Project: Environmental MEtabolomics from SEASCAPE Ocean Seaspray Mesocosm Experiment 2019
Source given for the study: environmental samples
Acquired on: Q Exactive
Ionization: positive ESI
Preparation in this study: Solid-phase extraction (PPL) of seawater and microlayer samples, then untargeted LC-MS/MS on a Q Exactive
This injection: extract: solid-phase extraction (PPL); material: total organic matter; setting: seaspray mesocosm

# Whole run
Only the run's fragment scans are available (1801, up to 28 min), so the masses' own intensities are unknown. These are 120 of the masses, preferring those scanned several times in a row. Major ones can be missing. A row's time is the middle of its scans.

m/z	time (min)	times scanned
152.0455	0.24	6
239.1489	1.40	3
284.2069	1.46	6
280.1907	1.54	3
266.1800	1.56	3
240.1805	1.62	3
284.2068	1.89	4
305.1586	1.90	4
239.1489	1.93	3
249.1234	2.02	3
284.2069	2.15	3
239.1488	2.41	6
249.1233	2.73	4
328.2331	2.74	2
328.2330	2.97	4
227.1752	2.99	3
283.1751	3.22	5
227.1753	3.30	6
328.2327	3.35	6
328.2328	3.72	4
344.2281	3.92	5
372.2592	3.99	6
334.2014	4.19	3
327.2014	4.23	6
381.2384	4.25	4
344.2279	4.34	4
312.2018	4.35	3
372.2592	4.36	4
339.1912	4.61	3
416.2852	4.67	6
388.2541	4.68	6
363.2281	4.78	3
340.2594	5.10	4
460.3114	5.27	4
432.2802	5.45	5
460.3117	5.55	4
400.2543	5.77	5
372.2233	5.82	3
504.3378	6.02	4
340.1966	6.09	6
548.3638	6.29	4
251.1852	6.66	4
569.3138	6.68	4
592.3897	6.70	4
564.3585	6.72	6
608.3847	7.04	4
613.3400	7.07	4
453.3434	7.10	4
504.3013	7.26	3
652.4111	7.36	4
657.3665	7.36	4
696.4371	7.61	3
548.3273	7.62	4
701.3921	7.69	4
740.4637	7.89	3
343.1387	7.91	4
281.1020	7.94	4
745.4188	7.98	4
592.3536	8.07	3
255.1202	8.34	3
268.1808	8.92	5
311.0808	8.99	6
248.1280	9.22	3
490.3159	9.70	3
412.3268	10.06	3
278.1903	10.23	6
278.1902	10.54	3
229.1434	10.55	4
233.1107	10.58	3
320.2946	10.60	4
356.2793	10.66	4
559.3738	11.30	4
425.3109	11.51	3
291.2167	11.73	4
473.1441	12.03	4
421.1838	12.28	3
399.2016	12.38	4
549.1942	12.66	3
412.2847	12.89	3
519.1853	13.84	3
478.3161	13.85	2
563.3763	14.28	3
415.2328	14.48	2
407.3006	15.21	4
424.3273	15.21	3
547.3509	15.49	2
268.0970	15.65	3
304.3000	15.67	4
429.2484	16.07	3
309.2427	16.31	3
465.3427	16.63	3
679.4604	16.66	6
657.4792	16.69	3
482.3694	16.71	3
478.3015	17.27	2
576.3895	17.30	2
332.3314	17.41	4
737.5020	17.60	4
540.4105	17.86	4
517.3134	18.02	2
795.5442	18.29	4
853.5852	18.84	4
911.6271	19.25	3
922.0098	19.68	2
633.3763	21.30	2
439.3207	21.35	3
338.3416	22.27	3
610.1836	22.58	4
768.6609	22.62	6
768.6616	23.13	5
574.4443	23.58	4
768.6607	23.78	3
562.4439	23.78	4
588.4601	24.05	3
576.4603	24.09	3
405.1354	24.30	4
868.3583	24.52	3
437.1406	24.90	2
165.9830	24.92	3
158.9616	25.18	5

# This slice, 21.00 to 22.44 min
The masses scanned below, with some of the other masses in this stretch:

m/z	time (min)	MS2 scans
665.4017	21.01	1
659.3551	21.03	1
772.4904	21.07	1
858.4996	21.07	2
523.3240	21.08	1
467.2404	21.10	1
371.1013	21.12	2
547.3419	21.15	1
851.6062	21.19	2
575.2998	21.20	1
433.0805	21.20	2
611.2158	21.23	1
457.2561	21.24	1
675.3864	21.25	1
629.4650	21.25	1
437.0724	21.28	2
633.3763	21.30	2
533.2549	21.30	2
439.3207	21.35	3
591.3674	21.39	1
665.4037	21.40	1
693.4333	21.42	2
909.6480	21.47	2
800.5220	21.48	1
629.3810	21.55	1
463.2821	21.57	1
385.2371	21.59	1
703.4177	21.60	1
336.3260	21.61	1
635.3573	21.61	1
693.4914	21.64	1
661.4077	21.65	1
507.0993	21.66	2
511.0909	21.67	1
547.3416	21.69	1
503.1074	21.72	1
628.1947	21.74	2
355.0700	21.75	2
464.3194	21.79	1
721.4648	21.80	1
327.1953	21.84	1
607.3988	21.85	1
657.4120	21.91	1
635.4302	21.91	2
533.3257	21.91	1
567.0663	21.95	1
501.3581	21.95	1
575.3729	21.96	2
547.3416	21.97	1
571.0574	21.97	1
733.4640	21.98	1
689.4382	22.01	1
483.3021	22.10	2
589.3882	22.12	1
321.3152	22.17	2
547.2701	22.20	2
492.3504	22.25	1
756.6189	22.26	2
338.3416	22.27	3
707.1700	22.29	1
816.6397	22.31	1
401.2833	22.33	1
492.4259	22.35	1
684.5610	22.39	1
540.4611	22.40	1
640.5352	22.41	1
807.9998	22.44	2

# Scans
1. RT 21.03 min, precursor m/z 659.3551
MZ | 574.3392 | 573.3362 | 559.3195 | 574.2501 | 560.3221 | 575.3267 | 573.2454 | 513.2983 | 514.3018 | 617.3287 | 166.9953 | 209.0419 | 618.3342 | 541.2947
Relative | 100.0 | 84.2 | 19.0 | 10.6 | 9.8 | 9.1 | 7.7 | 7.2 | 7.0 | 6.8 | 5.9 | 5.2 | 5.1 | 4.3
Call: Tentative composition C38H52NaO8+. Another ion of the same compound would help confirm this.

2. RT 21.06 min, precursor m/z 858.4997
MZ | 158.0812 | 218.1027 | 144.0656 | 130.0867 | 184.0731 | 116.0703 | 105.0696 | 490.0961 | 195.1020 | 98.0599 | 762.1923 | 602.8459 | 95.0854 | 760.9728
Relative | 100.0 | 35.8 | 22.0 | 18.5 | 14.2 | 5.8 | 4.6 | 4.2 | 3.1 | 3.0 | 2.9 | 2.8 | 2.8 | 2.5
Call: Ion formula C47H72NO13+; adduct and structure open. A better scan would help confirm this. Confidence 0.94.
Peak assignments:
105.0696: C8H9+
158.0812: C7H12NO3+
218.1027: C9H16NO5+
490.0961: C22H20NO12+

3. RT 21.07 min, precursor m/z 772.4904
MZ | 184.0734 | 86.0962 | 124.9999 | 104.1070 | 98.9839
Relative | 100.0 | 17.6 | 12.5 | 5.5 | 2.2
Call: [M+H]+ of PC 36:9, C44H70NO8P (rule-based lipid annotation).
Peak assignments:
86.0962: C5H12N+
104.1070: C5H14NO+
124.9999: C2H6O4P+
184.0734: C5H15NO4P+

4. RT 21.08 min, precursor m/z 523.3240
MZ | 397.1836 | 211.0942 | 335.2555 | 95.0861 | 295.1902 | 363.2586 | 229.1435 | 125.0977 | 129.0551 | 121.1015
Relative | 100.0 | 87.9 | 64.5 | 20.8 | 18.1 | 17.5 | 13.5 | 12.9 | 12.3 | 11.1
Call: Tentative composition C27H48NaO8+. Confidence 0.51.
Possible structures for C27H48O8 [M+Na]+ (probability):
Dolabriferol C, CCC(=O)C(C)C(O)C(C)C(=O)C(C)C(O)C(C)C(=O)OC1C(C)C(C(C)C)OC(O)(CC)C1C (0.14)
something else (0.86)
Peak assignments:
95.0861: C7H11+
121.1015: C9H13+
129.0551: C6H9O3+
211.0942: C9H16NaO4+
229.1435: C12H21O4+
295.1902: C17H27O4+
335.2555: C19H36NaO3+
397.1836: C18H30NaO8+

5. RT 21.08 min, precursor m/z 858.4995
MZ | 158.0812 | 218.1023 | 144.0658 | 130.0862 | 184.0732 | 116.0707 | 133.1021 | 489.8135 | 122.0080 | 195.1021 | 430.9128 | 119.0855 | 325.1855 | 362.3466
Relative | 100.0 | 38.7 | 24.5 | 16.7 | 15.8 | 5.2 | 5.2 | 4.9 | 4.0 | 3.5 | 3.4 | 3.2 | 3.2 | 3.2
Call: Ion formula C47H72NO13+; adduct and structure open. A better scan would help confirm this. Confidence 0.91.
Peak assignments:
158.0812: C7H12NO3+
218.1023: C9H16NO5+

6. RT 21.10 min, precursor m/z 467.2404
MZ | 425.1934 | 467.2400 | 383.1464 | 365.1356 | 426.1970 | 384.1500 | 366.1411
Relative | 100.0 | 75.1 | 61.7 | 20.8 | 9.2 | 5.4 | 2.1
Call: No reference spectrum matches. Formula candidates: C21H40O9P+ 0.72; C26H36NaO6+ 0.18. Top candidate: [M+H]+ of C21H39O9P. Assuming C21H40O9P+: peaks explained: 425.1934 C18H34O9P+, 383.1464 C15H28O9P+, 365.1356 C15H26O8P+. Losses from the precursor: C3H6 to 425.1934.

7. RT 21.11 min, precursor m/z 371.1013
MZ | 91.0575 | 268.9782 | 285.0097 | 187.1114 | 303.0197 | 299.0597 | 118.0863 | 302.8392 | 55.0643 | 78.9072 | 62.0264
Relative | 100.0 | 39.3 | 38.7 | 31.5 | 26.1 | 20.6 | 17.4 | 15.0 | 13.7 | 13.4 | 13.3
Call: Reads as siloxane background ion. Confidence 0.95.

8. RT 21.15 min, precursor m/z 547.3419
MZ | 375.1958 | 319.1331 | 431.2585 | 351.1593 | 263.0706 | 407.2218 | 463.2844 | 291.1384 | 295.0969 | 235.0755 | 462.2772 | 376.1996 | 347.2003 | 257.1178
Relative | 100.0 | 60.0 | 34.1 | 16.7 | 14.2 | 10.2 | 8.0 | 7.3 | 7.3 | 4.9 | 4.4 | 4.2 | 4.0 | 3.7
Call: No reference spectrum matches. Formula candidates: C35H47O5+ 0.82. Assuming C35H47O5+: fragments: 463.2844 C30H39O4+, 431.2585 C29H35O3+, 407.2218 C26H31O4+, 375.1958 C25H27O3+, 351.1593 C22H23O4+, 347.2003 C24H27O2+, 319.1331 C21H19O3+, 295.0969 C18H15O4+, 291.1384 C20H19O2+, 263.0706 C17H11O3+, 235.0755 C16H11O2+.

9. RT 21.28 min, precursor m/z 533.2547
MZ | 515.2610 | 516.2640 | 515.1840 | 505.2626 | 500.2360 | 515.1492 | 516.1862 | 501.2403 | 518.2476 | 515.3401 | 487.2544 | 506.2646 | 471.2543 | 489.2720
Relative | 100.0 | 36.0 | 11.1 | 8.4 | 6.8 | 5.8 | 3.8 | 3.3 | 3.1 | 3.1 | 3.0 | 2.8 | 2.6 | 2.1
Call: Tentative composition C33H33N4O3+. A better scan would help confirm this. Much of the strong signal is not assigned to this ion.

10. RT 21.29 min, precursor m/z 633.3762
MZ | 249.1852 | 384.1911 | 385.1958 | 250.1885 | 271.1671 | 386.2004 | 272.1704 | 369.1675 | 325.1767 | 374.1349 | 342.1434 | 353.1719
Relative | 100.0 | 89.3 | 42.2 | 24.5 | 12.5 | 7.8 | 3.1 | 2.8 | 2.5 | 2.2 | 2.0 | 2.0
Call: Tentative composition C37H54NaO7+. Confidence 0.68.
Peak assignments:
249.1852: C16H25O2+
271.1671: C16H24NaO2+
384.1911: C21H29NaO5+•

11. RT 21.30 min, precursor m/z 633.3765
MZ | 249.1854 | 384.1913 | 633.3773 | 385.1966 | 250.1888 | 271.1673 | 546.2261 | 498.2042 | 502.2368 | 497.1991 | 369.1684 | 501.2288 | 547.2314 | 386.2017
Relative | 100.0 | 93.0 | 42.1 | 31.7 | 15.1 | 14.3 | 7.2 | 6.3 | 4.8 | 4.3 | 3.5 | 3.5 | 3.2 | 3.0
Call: Tentative composition C37H54NaO7+. Confidence 0.68.
Peak assignments:
249.1854: C16H25O2+
271.1673: C16H24NaO2+
384.1913: C21H29NaO5+•
633.3773: C37H54NaO7+ precursor

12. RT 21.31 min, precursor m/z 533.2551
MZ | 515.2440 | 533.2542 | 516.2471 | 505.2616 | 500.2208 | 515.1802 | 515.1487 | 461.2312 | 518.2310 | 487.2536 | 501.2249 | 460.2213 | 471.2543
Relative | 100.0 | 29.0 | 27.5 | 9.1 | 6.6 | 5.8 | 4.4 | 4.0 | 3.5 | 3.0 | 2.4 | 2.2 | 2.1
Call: Tentative composition C33H33N4O3+. Confidence 0.60.
Peak assignments:
515.2440: C33H31N4O2+ loss of H2O
533.2542: C33H33N4O3+ precursor

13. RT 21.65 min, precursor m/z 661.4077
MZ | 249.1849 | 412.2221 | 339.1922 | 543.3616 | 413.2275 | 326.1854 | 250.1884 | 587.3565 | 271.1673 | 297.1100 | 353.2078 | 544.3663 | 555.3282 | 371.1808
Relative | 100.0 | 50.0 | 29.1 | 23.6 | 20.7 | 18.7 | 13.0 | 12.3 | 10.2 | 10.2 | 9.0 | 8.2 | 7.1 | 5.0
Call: Tentative composition C39H58NaO7+. Confidence 0.68.
Peak assignments:
249.1849: C16H25O2+
271.1673: C16H24NaO2+
297.1100: C16H18NaO4+
326.1854: C19H27NaO3+•
339.1922: C20H28NaO3+
353.2078: C21H30NaO3+
412.2221: C23H33NaO5+•
555.3282: C31H48NaO7+

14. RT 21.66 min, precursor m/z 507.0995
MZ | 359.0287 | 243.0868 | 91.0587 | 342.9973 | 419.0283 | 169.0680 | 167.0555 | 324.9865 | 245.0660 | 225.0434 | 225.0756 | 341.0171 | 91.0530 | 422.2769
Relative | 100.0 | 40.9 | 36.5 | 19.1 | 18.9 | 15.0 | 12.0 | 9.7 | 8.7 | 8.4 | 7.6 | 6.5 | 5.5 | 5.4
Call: Reads as siloxane background ion. Confidence 0.95.

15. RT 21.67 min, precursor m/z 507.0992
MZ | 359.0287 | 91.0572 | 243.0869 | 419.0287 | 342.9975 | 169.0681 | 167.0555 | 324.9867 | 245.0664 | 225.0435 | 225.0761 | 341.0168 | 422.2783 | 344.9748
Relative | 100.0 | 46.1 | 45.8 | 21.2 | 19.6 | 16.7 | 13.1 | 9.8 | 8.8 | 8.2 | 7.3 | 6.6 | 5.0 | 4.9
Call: Reads as siloxane background ion. Confidence 0.95.

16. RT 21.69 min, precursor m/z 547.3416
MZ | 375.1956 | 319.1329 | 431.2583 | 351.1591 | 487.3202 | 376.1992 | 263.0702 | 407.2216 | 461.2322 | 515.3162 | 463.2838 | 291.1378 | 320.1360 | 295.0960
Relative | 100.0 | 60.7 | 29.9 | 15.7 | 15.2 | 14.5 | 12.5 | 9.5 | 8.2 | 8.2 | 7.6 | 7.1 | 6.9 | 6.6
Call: Tentative composition C35H47O5+. A better scan would help confirm this. Confidence 0.76.
Peak assignments:
263.0702: C17H11O3+
291.1378: C20H19O2+
295.0960: C18H15O4+
319.1329: C21H19O3+
351.1591: C22H23O4+
375.1956: C25H27O3+
407.2216: C26H31O4+
431.2583: C29H35O3+
461.2322: C29H33O5+ loss of C6H14
463.2838: C30H39O4+ loss of C5H8O
487.3202: C33H43O3+ loss of C2H4O2
515.3162: C34H43O4+ loss of CH4O

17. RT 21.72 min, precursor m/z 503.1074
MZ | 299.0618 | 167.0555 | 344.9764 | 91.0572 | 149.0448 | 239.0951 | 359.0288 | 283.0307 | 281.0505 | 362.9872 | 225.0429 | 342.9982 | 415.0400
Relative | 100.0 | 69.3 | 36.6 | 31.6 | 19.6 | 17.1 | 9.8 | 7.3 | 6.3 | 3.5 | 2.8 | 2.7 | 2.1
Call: Reads as siloxane background ion. Confidence 0.95.

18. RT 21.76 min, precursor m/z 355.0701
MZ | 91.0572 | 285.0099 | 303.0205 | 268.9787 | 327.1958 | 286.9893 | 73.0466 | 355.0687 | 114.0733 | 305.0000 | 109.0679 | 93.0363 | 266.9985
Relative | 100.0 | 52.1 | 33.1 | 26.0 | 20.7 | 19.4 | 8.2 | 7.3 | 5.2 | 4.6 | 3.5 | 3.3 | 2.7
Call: Reads as siloxane background ion. Confidence 0.95.

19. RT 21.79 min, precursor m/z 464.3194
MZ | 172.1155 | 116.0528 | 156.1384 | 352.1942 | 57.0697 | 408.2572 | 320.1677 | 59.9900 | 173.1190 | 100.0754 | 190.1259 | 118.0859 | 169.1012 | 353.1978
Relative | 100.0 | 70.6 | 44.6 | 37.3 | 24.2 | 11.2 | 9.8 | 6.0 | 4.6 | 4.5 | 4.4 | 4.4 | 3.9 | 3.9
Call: Ion C27H46NO3S+, likely [M+H]+ of C27H45NO3S; structure open. Confidence 0.76.
Peak assignments:
57.0697: C4H9+
59.9900: CH2NS+
100.0754: C5H10NO+
116.0528: C5H10NS+
118.0859: C5H12NO2+
156.1384: C9H18NO+
172.1155: C9H18NS+
190.1259: C9H20NOS+
320.1677: C18H26NO2S+
352.1942: C19H30NO3S+
408.2572: C23H38NO3S+ loss of C4H8

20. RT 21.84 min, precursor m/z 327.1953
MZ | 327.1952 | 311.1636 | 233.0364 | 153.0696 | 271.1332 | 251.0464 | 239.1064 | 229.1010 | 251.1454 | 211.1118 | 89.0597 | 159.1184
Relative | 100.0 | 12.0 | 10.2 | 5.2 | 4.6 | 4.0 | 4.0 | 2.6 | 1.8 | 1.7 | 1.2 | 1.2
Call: Tentative composition C21H27O3+. Confidence 0.62.
Peak assignments:
153.0696: C12H9+
211.1118: C15H15O+
229.1010: C18H13+
239.1064: C16H15O2+ loss of C5H12O
271.1332: C17H19O3+ loss of C4H8
311.1636: C20H23O3+ loss of CH4
327.1952: C21H27O3+ precursor

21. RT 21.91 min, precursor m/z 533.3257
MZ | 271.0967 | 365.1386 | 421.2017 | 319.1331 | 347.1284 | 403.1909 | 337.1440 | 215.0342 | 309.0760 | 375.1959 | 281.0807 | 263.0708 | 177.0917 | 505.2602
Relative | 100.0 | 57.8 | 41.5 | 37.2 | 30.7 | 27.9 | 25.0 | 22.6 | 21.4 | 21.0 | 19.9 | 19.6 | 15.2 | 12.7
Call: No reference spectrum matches. Formula candidates: C34H45O5+ 0.79. Assuming C34H45O5+: fragment formulas: 421.2017 C26H29O5+, 403.1909 C26H27O4+, 375.1959 C25H27O3+, 365.1386 C22H21O5+, 347.1284 C22H19O4+, 337.1440 C21H21O4+, 319.1331 C21H19O3+, 309.0760 C18H13O5+, 281.0807 C17H13O4+, 271.0967 C16H15O4+, 263.0708 C17H11O3+, 215.0342 C12H7O4+, 177.0917 C11H13O2+.

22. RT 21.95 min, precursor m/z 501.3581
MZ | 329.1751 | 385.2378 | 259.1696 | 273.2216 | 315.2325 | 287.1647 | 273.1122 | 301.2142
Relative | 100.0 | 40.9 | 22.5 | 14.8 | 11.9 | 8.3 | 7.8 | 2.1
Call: Tentative composition C31H49O5+. Confidence 0.58.
Peak assignments:
259.1696: C17H23O2+
273.1122: C16H17O4+
273.2216: C19H29O+
287.1647: C18H23O3+
315.2325: C21H31O2+
329.1751: C20H25O4+
385.2378: C24H33O4+

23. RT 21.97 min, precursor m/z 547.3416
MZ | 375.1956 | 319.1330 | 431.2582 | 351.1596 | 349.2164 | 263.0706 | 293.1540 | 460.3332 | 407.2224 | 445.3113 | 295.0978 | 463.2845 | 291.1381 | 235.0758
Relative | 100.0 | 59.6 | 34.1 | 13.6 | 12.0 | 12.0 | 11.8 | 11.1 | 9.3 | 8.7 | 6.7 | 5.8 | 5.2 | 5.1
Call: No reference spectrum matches. Formula candidates: C35H47O5+ 0.84. Assuming C35H47O5+: peaks explained: 463.2845 C30H39O4+, 445.3113 C31H41O2+, 431.2582 C29H35O3+, 407.2224 C26H31O4+, 375.1956 C25H27O3+, 351.1596 C22H23O4+, 349.2164 C24H29O2+, 319.1330 C21H19O3+, 293.1540 C20H21O2+, 291.1381 C20H19O2+, 263.0706 C17H11O3+, 235.0758 C16H11O2+.

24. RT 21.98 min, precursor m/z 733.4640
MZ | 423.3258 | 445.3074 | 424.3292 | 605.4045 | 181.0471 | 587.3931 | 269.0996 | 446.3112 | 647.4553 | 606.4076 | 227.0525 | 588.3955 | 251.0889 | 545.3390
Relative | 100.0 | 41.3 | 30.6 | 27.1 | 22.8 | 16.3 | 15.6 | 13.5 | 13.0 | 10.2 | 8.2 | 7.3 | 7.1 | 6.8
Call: Ion C43H66NaO8+, likely [M+Na]+ of C43H66O8; structure open. A better scan would help confirm this. Confidence 0.75.
Peak assignments:
181.0471: C7H10NaO4+
227.0525: C8H12NaO6+
251.0889: C11H16NaO5+
269.0996: C11H18NaO6+
423.3258: C29H43O2+
445.3074: C29H42NaO2+

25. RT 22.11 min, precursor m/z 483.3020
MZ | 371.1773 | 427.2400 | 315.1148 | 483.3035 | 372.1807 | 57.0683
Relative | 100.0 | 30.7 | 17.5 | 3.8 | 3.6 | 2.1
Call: Ion C30H44O3P+, likely [M+H]+ of C30H43O3P; structure open. Confidence 0.82. Class: Benzene and substituted derivatives.
Possible structures for C30H43O3P [M+H]+ (probability):
CC(C)(C)c1cc2c(c(C(C)(C)C)c1)OP(C=O)Oc1c(cc(C(C)(C)C)cc1C(C)(C)C)C2 (0.21)
something else (0.79)
Peak assignments:
315.1148: C18H20O3P+
371.1773: C22H28O3P+
427.2400: C26H36O3P+ loss of C4H8
483.3035: C30H44O3P+ precursor

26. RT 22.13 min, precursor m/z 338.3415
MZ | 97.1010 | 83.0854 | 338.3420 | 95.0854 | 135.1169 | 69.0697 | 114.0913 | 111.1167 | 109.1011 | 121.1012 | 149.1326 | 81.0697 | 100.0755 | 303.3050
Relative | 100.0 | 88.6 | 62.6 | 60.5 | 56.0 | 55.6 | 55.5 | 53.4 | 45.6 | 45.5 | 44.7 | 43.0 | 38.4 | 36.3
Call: FA 22:1 amide, C22H43NO, [M+H]+ (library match). Belongs to fatty acid amide.
Peak assignments:
69.0697: C5H9+
81.0697: C6H9+
83.0854: C6H11+
95.0854: C7H11+
97.1010: C7H13+
100.0755: C5H10NO+
109.1011: C8H13+
111.1167: C8H15+
114.0913: C6H12NO+
121.1012: C9H13+
135.1169: C10H15+
149.1326: C11H17+
303.3050: C22H39+ loss of H2O + NH3
338.3420: C22H44NO+ precursor

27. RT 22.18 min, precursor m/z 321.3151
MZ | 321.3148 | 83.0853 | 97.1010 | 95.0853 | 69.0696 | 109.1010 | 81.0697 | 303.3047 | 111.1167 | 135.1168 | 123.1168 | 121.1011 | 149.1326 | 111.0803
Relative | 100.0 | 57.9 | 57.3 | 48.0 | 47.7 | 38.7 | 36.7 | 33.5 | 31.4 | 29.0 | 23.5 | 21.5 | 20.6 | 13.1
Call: Ion formula C22H41O+; adduct and structure open. Confidence 1.00. Class: Fatty Acyls.
Peak assignments:
69.0696: C5H9+
81.0697: C6H9+
83.0853: C6H11+
95.0853: C7H11+
97.1010: C7H13+
109.1010: C8H13+
111.0803: C7H11O+
111.1167: C8H15+
121.1011: C9H13+
123.1168: C9H15+
135.1168: C10H15+
149.1326: C11H17+
303.3047: C22H39+ loss of H2O
321.3148: C22H41O+ precursor

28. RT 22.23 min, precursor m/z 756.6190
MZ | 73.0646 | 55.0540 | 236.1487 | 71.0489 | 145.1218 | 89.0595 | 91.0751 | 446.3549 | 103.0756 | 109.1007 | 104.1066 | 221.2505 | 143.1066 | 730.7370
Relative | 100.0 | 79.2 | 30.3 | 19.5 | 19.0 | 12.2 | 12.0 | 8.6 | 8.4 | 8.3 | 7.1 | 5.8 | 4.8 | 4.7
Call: Tentative composition C40H86NO11+. A better scan would help confirm this. Confidence 0.86.
Peak assignments:
55.0540: C4H7+
71.0489: C4H7O+
73.0646: C4H9O+
91.0751: C4H11O2+
103.0756: C5H11O2+
109.1007: C8H13+
143.1066: C8H15O2+
145.1218: C8H17O2+
236.1487: C10H22NO5+

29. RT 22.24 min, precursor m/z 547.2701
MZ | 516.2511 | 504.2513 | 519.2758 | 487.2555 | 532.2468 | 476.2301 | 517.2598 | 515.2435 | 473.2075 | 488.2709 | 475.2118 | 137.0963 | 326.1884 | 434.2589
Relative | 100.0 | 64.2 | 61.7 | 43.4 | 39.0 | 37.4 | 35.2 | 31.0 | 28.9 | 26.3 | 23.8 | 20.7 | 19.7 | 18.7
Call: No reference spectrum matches. Formula: undetermined. Losses from the precursor: CO to 519.2758, CH2O to 517.2598, CH4O to 515.2435. Fragments with one fitting formula: 137.0963 C9H13O+.

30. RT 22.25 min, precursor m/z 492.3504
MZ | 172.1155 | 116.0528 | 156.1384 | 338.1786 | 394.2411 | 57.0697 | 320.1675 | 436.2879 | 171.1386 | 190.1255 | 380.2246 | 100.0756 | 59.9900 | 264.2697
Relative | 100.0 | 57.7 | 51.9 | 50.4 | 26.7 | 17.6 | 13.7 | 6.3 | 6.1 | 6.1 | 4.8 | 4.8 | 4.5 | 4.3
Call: Ion formula C29H50NO3S+; adduct and structure open. Confidence 0.95.
Peak assignments:
57.0697: C4H9+
59.9900: CH2NS+
100.0756: C5H10NO+
116.0528: C5H10NS+
156.1384: C9H18NO+
171.1386: C10H19O2+
172.1155: C9H18NS+
190.1255: C9H20NOS+
320.1675: C18H26NO2S+
338.1786: C18H28NO3S+
380.2246: C21H34NO3S+
394.2411: C22H36NO3S+ loss of C7H14
436.2879: C25H42NO3S+ loss of C4H8

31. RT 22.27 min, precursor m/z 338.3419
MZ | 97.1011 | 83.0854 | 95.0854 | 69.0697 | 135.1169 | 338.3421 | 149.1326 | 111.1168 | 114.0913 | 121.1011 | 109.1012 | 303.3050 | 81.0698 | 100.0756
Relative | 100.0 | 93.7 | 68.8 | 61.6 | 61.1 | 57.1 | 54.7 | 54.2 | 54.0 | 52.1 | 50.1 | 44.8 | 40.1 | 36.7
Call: Ion C22H44NO+, likely [M+H]+ of C22H43NO; structure open. Confidence 0.96. Class: Fatty Acyls.
Peak assignments:
69.0697: C5H9+
81.0698: C6H9+
83.0854: C6H11+
95.0854: C7H11+
97.1011: C7H13+
100.0756: C5H10NO+
109.1012: C8H13+
111.1168: C8H15+
114.0913: C6H12NO+
121.1011: C9H13+
135.1169: C10H15+
149.1326: C11H17+
303.3050: C22H39+ loss of H2O + NH3
338.3421: C22H44NO+ precursor

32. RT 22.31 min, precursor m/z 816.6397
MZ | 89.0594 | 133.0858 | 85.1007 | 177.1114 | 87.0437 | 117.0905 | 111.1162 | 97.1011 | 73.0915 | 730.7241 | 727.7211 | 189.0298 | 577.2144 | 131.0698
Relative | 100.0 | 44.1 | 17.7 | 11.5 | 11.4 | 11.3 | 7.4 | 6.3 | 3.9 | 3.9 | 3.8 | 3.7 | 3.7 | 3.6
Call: Ion C42H90NO13+, likely [M+NH4]+ of C42H86O13; structure open. Confidence 0.94. Class: Organooxygen compounds.
Peak assignments:
85.1007: C6H13+
87.0437: C4H7O2+
89.0594: C4H9O2+
97.1011: C7H13+
111.1162: C8H15+
117.0905: C6H13O2+
133.0858: C6H13O3+
177.1114: C8H17O4+

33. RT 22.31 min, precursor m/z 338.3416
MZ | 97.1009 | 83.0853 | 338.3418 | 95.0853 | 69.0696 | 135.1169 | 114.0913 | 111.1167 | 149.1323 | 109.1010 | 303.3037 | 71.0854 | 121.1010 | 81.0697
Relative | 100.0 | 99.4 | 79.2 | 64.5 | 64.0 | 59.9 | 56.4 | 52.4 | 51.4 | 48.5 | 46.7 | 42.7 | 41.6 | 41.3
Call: Ion C22H44NO+, likely [M+H]+ of C22H43NO; structure open. Confidence 0.96. Class: Fatty Acyls.
Peak assignments:
69.0696: C5H9+
71.0854: C5H11+
81.0697: C6H9+
83.0853: C6H11+
95.0853: C7H11+
97.1009: C7H13+
109.1010: C8H13+
111.1167: C8H15+
114.0913: C6H12NO+
121.1010: C9H13+
135.1169: C10H15+
149.1323: C11H17+
303.3037: C22H39+ loss of H2O + NH3
338.3418: C22H44NO+ precursor

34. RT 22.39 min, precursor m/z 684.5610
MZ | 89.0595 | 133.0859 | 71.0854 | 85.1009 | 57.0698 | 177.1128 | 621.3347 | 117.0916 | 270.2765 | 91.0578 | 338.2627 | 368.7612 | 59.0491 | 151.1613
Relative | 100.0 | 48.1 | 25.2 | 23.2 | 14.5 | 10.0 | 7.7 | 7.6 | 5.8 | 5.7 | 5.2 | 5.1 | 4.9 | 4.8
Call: Tentatively CCCCCCCCCCCCCCCCCCOCCOCCOCCOCCOCCOCCOCCOCCOCCO or a related isomer (C36H74O10, [M+NH4]+). Confidence 0.51.
Peak assignments:
57.0698: C4H9+
59.0491: C3H7O+
71.0854: C5H11+
85.1009: C6H13+
117.0916: C6H13O2+

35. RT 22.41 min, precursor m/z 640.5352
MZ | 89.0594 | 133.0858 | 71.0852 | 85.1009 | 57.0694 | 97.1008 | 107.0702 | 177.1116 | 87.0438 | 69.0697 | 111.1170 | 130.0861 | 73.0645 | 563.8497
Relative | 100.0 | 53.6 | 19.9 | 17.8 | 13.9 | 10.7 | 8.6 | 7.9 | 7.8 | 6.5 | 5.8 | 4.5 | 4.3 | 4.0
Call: Tentatively CCCCCCCCCCCCCCCCCCOCCOCCOCCOCCOCCOCCOCCOCCO or a related isomer (C34H70O9, [M+NH4]+). Confidence 0.59. Class: Organooxygen compounds.
Peak assignments:
57.0694: C4H9+
69.0697: C5H9+
71.0852: C5H11+
73.0645: C4H9O+
85.1009: C6H13+
87.0438: C4H7O2+
97.1008: C7H13+
107.0702: C4H11O3+
111.1170: C8H15+

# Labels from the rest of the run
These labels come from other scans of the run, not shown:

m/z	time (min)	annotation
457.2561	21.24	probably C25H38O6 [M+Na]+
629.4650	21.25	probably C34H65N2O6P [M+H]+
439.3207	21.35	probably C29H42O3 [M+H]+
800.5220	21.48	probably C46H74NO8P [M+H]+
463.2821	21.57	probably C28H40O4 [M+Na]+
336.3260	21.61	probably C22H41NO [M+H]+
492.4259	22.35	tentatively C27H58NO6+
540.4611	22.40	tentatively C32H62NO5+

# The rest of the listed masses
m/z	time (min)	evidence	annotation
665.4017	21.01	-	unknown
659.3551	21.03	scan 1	tentatively C38H52NaO8+
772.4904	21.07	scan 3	PC 36:9, C44H70NO8P [M+H]+
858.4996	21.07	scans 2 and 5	probably C47H72NO13+
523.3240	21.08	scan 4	tentatively C27H48NaO8+
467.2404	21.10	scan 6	unknown
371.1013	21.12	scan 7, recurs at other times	probably a siloxane background ion (perhaps background, or a peak's tail)
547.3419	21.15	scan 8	unknown
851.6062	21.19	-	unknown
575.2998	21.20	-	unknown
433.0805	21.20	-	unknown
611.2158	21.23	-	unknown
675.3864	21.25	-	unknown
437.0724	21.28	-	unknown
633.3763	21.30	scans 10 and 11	tentatively C37H54NaO7+
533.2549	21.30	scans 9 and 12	tentatively C33H33N4O3+ (the spectrum may be mixed)
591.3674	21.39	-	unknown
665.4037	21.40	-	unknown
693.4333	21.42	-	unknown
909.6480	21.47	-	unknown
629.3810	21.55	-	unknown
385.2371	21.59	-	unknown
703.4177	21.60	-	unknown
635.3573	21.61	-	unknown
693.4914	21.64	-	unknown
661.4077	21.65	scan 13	tentatively C39H58NaO7+
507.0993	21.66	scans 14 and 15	probably a siloxane background ion
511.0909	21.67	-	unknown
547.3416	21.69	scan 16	tentatively C35H47O5+
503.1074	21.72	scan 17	probably a siloxane background ion
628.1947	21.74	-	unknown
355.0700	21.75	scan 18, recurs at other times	probably a siloxane background ion (perhaps background, or a peak's tail)
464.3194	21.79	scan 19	probably C27H45NO3S [M+H]+
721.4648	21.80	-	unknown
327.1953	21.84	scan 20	tentatively C21H27O3+
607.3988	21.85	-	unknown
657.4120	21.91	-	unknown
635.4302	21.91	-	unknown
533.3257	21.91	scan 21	unknown
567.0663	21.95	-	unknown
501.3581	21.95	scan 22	tentatively C31H49O5+
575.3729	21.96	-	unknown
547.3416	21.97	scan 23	unknown
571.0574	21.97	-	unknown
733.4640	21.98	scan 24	probably C43H66O8 [M+Na]+
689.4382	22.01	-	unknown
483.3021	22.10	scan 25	probably C30H43O3P [M+H]+
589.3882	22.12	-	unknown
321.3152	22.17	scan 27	C22H41O+
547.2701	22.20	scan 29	unknown
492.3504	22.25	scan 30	C29H50NO3S+
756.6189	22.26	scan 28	tentatively C40H86NO11+
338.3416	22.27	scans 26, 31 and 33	putatively FA 22:1 amide, C22H43NO [M+H]+, usually a lab contaminant
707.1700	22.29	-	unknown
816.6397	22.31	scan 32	probably C42H86O13 [M+NH4]+
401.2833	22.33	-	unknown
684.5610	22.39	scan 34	tentatively CCCCCCCCCCCCCCCCCCOCCOCCOCCOCCOCCOCCOCCOCCOCCO or an isomer, C36H74O10 [M+NH4]+, usually a lab contaminant
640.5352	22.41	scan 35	tentatively CCCCCCCCCCCCCCCCCCOCCOCCOCCOCCOCCOCCOCCOCCO or an isomer, C34H70O9 [M+NH4]+, usually a lab contaminant
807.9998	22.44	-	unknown